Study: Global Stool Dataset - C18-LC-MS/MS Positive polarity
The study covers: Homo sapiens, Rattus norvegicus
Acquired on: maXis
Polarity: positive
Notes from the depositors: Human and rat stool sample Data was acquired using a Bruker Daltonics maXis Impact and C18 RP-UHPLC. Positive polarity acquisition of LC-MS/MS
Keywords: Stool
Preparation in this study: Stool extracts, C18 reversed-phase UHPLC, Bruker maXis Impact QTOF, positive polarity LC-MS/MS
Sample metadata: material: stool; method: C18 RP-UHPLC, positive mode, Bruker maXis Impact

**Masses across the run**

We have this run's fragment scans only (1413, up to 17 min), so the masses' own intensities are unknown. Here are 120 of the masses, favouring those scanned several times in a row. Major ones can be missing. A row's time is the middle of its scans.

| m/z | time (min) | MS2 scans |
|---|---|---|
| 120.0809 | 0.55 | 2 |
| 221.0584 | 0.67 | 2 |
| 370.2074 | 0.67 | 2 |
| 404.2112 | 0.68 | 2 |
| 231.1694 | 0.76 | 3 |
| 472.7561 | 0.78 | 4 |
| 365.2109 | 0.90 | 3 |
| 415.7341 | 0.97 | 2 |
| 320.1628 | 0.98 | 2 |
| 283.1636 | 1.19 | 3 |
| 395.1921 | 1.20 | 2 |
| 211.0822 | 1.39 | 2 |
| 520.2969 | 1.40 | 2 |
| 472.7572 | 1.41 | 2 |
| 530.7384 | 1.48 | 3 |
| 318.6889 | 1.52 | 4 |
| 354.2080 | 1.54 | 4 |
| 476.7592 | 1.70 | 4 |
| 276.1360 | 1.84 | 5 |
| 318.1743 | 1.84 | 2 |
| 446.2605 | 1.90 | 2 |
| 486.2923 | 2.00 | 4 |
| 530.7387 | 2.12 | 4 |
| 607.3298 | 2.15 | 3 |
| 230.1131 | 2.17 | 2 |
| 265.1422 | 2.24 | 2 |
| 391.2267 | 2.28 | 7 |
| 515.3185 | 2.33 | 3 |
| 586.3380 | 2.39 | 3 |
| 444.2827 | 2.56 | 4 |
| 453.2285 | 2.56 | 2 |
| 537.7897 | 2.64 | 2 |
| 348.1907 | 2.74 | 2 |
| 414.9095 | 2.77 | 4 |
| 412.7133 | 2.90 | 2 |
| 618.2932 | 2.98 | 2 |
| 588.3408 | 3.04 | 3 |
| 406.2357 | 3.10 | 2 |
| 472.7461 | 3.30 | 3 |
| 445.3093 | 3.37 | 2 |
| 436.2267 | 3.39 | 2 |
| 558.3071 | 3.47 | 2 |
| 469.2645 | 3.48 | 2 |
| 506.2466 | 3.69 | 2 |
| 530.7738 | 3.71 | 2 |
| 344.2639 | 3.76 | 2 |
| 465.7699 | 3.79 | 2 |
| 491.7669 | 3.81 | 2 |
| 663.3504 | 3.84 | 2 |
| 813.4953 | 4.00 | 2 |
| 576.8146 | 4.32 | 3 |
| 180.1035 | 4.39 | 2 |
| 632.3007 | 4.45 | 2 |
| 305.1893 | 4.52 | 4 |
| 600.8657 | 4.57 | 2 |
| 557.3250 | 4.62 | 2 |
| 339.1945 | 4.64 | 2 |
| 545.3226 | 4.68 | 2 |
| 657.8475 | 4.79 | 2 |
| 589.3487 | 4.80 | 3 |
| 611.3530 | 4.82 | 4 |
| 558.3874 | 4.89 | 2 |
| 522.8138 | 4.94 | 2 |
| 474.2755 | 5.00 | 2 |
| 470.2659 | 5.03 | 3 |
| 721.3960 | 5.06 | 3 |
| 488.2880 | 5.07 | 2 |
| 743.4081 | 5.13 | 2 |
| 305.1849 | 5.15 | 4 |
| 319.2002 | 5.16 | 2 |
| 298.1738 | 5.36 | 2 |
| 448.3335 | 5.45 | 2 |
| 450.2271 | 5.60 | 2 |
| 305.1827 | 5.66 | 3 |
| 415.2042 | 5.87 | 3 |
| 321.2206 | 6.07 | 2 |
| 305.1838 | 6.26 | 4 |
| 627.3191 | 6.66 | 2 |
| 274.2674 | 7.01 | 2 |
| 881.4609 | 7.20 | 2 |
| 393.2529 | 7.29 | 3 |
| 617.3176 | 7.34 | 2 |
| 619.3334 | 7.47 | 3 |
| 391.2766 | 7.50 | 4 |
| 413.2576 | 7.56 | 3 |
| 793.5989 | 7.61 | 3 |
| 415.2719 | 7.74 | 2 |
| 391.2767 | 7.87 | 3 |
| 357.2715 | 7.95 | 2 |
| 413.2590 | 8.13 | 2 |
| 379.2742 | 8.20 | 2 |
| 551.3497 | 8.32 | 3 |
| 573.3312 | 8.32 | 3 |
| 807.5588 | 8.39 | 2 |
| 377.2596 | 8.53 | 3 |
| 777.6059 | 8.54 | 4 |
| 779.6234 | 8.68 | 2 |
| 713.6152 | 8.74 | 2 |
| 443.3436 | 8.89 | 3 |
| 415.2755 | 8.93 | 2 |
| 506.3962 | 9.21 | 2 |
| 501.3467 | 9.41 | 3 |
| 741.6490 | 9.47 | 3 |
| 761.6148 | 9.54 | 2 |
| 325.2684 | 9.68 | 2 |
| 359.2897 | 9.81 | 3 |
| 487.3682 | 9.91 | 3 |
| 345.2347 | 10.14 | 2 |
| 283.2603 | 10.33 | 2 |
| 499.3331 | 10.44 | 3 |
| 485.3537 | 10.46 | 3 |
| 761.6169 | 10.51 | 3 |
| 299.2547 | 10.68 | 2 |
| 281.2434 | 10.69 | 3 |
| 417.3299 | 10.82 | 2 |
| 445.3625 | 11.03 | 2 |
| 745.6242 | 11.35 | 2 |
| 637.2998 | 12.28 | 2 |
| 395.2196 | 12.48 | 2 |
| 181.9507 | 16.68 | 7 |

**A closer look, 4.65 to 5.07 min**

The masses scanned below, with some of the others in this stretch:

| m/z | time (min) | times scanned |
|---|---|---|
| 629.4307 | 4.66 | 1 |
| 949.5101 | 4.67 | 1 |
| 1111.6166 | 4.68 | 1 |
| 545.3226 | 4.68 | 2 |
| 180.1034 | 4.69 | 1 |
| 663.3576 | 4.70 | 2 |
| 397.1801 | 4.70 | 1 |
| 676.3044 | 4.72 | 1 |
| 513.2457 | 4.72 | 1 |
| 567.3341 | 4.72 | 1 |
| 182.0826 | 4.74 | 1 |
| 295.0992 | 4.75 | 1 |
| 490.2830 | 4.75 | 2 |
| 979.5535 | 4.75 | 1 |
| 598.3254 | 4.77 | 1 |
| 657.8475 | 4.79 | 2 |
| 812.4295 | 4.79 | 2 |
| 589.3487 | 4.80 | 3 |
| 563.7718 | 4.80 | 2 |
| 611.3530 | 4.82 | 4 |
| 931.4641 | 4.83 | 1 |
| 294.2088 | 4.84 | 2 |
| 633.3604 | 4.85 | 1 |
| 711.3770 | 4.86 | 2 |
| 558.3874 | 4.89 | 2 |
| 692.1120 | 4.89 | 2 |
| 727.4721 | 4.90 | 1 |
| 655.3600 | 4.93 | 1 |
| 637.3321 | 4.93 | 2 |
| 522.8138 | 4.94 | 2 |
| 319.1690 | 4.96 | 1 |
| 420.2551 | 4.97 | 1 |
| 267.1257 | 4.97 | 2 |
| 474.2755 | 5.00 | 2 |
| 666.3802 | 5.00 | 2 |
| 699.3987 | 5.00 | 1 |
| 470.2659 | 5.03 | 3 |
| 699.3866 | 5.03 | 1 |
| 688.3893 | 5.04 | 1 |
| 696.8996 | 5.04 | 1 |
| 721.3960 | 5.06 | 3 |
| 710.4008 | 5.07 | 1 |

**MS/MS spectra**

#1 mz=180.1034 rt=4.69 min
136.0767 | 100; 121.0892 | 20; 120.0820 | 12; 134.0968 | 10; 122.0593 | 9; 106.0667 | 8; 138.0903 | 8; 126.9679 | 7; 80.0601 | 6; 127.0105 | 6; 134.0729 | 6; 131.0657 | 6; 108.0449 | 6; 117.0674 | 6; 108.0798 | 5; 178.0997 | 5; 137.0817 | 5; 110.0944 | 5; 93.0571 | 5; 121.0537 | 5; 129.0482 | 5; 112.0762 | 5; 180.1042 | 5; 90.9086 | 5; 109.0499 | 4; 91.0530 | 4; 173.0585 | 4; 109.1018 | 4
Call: Likely formula C10H13NO2 ([M+H]+, ion C10H14NO2+). A better scan would help confirm this. Estimated probability 0.78.
Peak formulas, by exact mass: 138.0903 = C8H12NO+ loss of C2H2O; 136.0767 = C8H10NO+ loss of C2H4O; 134.0968 = C9H12N+ loss of CH2O2; 122.0593 = C7H8NO+ loss of C3H6O; 112.0762 = C6H10NO+ loss of C4H4O; 109.1018 = C8H13+ loss of C2HNO2; 108.0798 = C7H10N+ loss of C3H4O2; 108.0449 = C6H6NO+ loss of C4H8O; 91.0530 = C7H7+ loss of C3H7NO2

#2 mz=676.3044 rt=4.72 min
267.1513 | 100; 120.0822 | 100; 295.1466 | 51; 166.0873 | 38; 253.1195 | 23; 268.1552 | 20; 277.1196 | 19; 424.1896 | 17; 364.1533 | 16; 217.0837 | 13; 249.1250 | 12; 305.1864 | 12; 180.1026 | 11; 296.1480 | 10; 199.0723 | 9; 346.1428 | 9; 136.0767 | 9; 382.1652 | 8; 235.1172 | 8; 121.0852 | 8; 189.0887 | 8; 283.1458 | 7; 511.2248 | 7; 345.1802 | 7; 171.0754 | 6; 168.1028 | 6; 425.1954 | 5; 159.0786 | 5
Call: Likely formula C35H41N5O9 ([M+H]+, ion C35H42N5O9+). Estimated probability 0.96. Likely class: Carboxylic acids and derivatives.
Peak formulas, by exact mass: 424.1896 = C28H26NO3+; 346.1428 = C22H20NO3+; 345.1802 = C19H25N2O4+; 305.1864 = C17H25N2O3+; 295.1466 = C23H19+; 253.1195 = C12H17N2O4+; 199.0723 = C8H11N2O4+; 180.1026 = C10H14NO2+; 171.0754 = C7H11N2O3+; 168.1028 = C9H14NO2+
Possible structures for C35H41N5O9 [M+H]+ (probability): NC(Cc1ccccc1)C(=O)NC(Cc1ccccc1)C(=O)NC(CCC(=O)O)C(=O)NC(CO)C(=O)NC(Cc1ccccc1)C(=O)O (in silico), p=0.20; other, p=0.80

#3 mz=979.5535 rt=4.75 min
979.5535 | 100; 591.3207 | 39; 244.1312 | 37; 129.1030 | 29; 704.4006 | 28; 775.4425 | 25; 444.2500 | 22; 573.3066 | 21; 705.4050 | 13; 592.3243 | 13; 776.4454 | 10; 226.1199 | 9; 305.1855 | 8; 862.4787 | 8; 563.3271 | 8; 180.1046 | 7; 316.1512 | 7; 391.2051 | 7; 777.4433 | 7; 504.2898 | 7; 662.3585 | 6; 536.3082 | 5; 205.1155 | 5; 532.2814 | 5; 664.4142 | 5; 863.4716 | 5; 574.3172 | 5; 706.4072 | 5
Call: Fragments with one fitting formula: 129.1030 C6H13N2O+.

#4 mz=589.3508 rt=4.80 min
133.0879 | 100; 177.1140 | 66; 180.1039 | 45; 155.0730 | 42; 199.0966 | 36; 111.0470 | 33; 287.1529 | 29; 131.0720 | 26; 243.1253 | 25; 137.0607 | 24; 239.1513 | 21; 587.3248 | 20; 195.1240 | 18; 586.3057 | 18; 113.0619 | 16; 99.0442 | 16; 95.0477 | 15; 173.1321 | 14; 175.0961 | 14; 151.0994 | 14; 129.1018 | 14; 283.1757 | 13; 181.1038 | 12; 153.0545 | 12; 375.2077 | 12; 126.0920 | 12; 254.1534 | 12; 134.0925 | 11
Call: Fragments with one fitting formula: 173.1321 C13H17+, 126.0920 C7H12NO+.

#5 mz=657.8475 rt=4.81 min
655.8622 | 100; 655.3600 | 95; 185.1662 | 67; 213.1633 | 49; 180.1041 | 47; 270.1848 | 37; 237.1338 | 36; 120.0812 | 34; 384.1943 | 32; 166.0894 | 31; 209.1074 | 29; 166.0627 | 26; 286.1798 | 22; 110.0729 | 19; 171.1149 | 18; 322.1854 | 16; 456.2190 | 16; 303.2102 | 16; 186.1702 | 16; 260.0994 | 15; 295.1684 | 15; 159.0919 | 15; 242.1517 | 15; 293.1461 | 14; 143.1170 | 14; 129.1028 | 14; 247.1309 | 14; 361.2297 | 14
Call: Fragments with one fitting formula: 129.1028 C6H13N2O+, 120.0812 C8H10N+.

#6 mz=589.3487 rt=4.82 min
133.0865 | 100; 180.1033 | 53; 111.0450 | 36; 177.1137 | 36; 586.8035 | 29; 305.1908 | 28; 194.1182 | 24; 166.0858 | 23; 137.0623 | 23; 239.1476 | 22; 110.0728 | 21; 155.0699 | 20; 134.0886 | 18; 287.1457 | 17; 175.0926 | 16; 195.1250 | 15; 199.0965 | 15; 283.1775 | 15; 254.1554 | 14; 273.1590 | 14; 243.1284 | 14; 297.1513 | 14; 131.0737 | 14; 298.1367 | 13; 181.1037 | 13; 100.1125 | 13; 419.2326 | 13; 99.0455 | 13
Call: Fragments with one fitting formula: 111.0450 C6H7O2+, 100.1125 C6H14N+.

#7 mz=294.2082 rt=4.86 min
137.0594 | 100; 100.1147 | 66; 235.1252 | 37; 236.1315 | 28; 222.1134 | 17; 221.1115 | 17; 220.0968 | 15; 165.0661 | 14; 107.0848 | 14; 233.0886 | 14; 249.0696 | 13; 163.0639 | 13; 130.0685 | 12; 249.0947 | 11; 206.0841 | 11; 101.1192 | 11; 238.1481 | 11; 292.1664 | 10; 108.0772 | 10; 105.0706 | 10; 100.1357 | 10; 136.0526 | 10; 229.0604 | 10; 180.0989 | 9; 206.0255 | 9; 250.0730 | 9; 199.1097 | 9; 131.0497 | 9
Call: Fragments with one fitting formula: 105.0706 C8H9+.

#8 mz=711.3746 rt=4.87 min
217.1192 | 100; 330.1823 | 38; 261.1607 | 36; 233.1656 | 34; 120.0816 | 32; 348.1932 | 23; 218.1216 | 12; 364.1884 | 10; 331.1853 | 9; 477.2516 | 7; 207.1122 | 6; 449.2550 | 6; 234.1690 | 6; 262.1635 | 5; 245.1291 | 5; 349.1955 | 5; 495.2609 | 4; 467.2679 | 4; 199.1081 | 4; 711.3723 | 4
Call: Likely formula C36H50N6O9 ([M+H]+, ion C36H51N6O9+). Estimated probability 0.96. Likely class: Polypeptides.
Peak formulas, by exact mass: 711.3723 = precursor; 261.1607 = C15H21N2O2+; 245.1291 = C14H17N2O2+; 233.1656 = C14H21N2O+; 207.1122 = C11H15N2O2+; 199.1081 = C9H15N2O3+; 120.0816 = C8H10N+

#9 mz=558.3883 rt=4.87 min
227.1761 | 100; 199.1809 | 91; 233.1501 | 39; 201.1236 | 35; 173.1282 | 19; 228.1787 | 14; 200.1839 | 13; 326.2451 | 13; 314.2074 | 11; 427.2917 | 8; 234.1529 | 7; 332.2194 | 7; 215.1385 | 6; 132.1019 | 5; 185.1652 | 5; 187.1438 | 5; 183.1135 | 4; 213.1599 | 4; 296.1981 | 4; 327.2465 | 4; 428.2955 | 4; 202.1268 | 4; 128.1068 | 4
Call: Likely formula C27H51N5O7 ([M+H]+, ion C27H52N5O7+). Estimated probability 0.99.
Peak formulas, by exact mass: 332.2194 = C15H30N3O5+; 326.2451 = C17H32N3O3+; 314.2074 = C15H28N3O4+; 233.1501 = C10H21N2O4+; 227.1761 = C12H23N2O2+; 215.1385 = C10H19N2O3+; 201.1236 = C9H17N2O3+; 199.1809 = C11H23N2O+; 187.1438 = C9H19N2O2+; 185.1652 = C10H21N2O+; 183.1135 = C9H15N2O2+; 173.1282 = C8H17N2O2+; 132.1019 = C6H14NO2+

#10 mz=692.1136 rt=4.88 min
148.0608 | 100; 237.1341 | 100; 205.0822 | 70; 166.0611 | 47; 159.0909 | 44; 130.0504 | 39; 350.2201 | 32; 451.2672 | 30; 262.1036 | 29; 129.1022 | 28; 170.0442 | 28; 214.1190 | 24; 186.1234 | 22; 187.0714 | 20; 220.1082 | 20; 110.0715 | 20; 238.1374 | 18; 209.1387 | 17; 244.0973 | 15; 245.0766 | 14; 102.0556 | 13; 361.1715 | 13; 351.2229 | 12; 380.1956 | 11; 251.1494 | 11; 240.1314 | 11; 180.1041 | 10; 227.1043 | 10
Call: Fragments with one fitting formula: 102.0556 C4H8NO2+.

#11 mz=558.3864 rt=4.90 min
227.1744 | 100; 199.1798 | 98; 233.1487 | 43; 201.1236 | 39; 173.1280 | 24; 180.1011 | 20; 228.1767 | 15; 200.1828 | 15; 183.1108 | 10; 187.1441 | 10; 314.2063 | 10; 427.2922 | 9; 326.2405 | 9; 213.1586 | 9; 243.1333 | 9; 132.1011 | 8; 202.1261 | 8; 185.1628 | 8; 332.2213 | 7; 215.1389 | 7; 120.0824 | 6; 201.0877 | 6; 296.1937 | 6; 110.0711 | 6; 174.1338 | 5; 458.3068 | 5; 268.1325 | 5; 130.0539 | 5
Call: Likely formula C27H51N5O7 ([M+H]+, ion C27H52N5O7+). Estimated probability 0.97.
Peak formulas, by exact mass: 458.3068 = C24H44NO7+; 314.2063 = C15H28N3O4+; 268.1325 = C17H18NO2+; 243.1333 = C11H19N2O4+; 233.1487 = C10H21N2O4+; 227.1744 = C12H23N2O2+; 215.1389 = C10H19N2O3+; 213.1586 = C11H21N2O2+; 201.1236 = C9H17N2O3+; 201.0877 = C8H13N2O4+; 199.1798 = C11H23N2O+; 187.1441 = C9H19N2O2+; 180.1011 = C10H14NO2+; 173.1280 = C8H17N2O2+; 132.1011 = C6H14NO2+; 110.0711 = C5H8N3+

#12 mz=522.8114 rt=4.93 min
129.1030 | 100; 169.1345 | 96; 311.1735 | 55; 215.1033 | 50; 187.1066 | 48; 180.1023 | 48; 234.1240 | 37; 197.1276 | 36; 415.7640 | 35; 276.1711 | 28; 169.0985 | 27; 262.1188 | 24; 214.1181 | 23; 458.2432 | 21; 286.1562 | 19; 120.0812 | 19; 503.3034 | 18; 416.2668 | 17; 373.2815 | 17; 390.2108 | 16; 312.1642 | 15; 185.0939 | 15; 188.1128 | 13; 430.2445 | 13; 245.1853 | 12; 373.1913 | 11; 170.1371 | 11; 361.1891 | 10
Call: Fragments with one fitting formula: 169.1345 C9H17N2O+, 129.1030 C6H13N2O+, 120.0812 C8H10N+.

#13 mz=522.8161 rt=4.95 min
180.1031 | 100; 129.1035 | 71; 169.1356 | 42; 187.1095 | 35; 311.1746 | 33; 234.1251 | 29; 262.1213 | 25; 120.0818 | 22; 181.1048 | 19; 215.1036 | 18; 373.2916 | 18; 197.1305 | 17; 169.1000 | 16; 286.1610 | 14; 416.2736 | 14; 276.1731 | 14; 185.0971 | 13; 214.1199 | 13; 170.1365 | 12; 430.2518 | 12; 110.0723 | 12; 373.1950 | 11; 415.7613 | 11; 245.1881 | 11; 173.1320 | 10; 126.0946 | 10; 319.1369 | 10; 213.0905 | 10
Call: Fragments with one fitting formula: 173.1320 C13H17+, 120.0818 C8H10N+.

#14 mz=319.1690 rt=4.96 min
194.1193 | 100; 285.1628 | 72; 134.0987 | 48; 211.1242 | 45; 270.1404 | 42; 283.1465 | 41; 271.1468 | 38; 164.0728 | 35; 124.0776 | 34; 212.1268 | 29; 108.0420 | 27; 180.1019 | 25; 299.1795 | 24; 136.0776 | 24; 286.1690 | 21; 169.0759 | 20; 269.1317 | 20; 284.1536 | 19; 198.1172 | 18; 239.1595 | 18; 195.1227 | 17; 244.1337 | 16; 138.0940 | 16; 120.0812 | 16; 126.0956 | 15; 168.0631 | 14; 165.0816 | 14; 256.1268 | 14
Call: Precursor loses 2 H2O to 283.1465. Fragments with one fitting formula: 120.0812 C8H10N+.

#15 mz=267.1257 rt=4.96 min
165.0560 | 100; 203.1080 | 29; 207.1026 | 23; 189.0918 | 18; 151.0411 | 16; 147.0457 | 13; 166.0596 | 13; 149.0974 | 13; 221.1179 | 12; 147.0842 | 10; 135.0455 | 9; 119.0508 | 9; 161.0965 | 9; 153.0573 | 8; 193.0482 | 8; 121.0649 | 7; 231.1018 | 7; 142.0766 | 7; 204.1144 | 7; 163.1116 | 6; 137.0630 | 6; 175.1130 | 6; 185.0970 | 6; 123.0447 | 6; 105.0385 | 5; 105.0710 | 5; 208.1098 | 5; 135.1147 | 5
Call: Precursor loses CH2O2 + H2O to 203.1080.

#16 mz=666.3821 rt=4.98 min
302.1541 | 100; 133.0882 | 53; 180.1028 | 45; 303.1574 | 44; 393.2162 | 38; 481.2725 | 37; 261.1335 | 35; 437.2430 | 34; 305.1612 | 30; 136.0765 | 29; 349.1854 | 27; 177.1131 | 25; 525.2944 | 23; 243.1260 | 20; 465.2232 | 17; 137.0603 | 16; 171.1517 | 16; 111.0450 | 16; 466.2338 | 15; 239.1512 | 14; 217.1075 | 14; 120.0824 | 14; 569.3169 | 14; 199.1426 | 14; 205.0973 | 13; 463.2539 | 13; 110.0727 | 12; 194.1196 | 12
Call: Fragments with one fitting formula: 136.0765 C8H10NO+, 111.0450 C6H7O2+.

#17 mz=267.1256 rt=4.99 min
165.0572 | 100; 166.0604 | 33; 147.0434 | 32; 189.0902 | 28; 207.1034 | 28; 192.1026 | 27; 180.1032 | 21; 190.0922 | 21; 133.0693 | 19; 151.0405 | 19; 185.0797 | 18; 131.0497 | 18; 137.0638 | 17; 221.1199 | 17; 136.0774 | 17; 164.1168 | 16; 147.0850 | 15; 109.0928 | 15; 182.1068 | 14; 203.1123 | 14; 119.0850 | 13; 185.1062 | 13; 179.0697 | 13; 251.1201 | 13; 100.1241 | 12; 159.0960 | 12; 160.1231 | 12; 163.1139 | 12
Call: Precursor loses CH2O2 to 221.1199, C2H4O2 to 207.1034. Fragments with one fitting formula: 119.0850 C9H11+.

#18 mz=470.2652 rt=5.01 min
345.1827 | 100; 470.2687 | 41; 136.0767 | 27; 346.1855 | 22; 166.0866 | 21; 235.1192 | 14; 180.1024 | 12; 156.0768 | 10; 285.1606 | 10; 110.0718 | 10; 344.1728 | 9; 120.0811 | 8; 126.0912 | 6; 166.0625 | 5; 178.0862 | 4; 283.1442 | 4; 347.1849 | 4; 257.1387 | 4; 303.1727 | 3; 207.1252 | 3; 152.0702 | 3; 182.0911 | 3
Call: Ranked ion formulas (unconfirmed): C26H36N3O5+, score 0.14. Fragments with one fitting formula: 120.0811 C8H10N+.

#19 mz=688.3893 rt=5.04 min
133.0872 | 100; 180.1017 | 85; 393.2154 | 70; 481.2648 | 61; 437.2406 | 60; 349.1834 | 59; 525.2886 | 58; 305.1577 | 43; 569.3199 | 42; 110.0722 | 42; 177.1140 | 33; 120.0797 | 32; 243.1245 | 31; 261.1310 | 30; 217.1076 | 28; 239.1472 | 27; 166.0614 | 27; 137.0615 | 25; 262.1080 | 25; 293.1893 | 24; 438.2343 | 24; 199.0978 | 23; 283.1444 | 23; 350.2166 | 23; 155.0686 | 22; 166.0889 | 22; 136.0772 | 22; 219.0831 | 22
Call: Ranked ion formulas (unconfirmed): C34H58NO13+, score 0.17.

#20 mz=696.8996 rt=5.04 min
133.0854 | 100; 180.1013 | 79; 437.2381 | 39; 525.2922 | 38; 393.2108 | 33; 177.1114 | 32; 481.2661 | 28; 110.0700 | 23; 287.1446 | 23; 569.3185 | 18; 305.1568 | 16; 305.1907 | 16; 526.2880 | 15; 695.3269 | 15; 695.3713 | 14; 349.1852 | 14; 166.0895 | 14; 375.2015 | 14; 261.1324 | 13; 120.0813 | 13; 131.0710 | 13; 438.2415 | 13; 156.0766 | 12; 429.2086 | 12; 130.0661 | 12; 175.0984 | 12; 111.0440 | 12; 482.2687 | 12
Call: Fragments with one fitting formula: 130.0661 C9H8N+, 120.0813 C8H10N+.

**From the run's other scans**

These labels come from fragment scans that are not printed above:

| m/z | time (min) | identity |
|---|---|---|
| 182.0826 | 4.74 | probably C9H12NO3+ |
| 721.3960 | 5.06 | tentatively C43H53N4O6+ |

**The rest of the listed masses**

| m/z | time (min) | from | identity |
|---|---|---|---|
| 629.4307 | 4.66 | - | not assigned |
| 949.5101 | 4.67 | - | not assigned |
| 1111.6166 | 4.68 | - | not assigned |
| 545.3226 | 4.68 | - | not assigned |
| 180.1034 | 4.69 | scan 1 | probably C10H13NO2 [M+H]+ |
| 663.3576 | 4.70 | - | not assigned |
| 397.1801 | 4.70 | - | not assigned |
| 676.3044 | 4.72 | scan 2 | probably C35H41N5O9 [M+H]+ |
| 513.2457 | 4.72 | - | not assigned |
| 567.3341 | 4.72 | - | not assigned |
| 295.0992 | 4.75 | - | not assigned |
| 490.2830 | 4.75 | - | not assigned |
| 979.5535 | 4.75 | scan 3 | not assigned |
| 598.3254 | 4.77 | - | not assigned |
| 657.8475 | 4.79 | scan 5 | not assigned |
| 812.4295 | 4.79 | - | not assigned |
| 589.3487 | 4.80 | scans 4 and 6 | not assigned |
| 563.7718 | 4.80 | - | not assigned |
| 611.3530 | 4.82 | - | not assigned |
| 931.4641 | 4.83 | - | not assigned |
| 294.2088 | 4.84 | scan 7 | not assigned |
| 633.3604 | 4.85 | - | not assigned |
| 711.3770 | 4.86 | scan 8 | probably C36H50N6O9 [M+H]+ |
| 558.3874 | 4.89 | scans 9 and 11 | probably C27H51N5O7 [M+H]+ |
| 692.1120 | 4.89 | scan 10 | not assigned |
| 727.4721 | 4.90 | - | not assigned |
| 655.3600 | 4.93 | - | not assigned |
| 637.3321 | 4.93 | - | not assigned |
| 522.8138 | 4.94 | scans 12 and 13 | not assigned |
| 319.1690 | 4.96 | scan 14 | not assigned |
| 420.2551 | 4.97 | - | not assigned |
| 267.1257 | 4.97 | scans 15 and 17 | not assigned |
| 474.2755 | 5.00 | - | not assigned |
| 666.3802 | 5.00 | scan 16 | not assigned |
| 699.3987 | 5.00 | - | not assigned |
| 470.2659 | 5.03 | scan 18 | not assigned |
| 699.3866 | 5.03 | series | probably a PEG-type polymer or detergent, in a series with steps of C2H4O |
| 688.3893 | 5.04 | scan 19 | not assigned |
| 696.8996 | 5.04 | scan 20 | not assigned |
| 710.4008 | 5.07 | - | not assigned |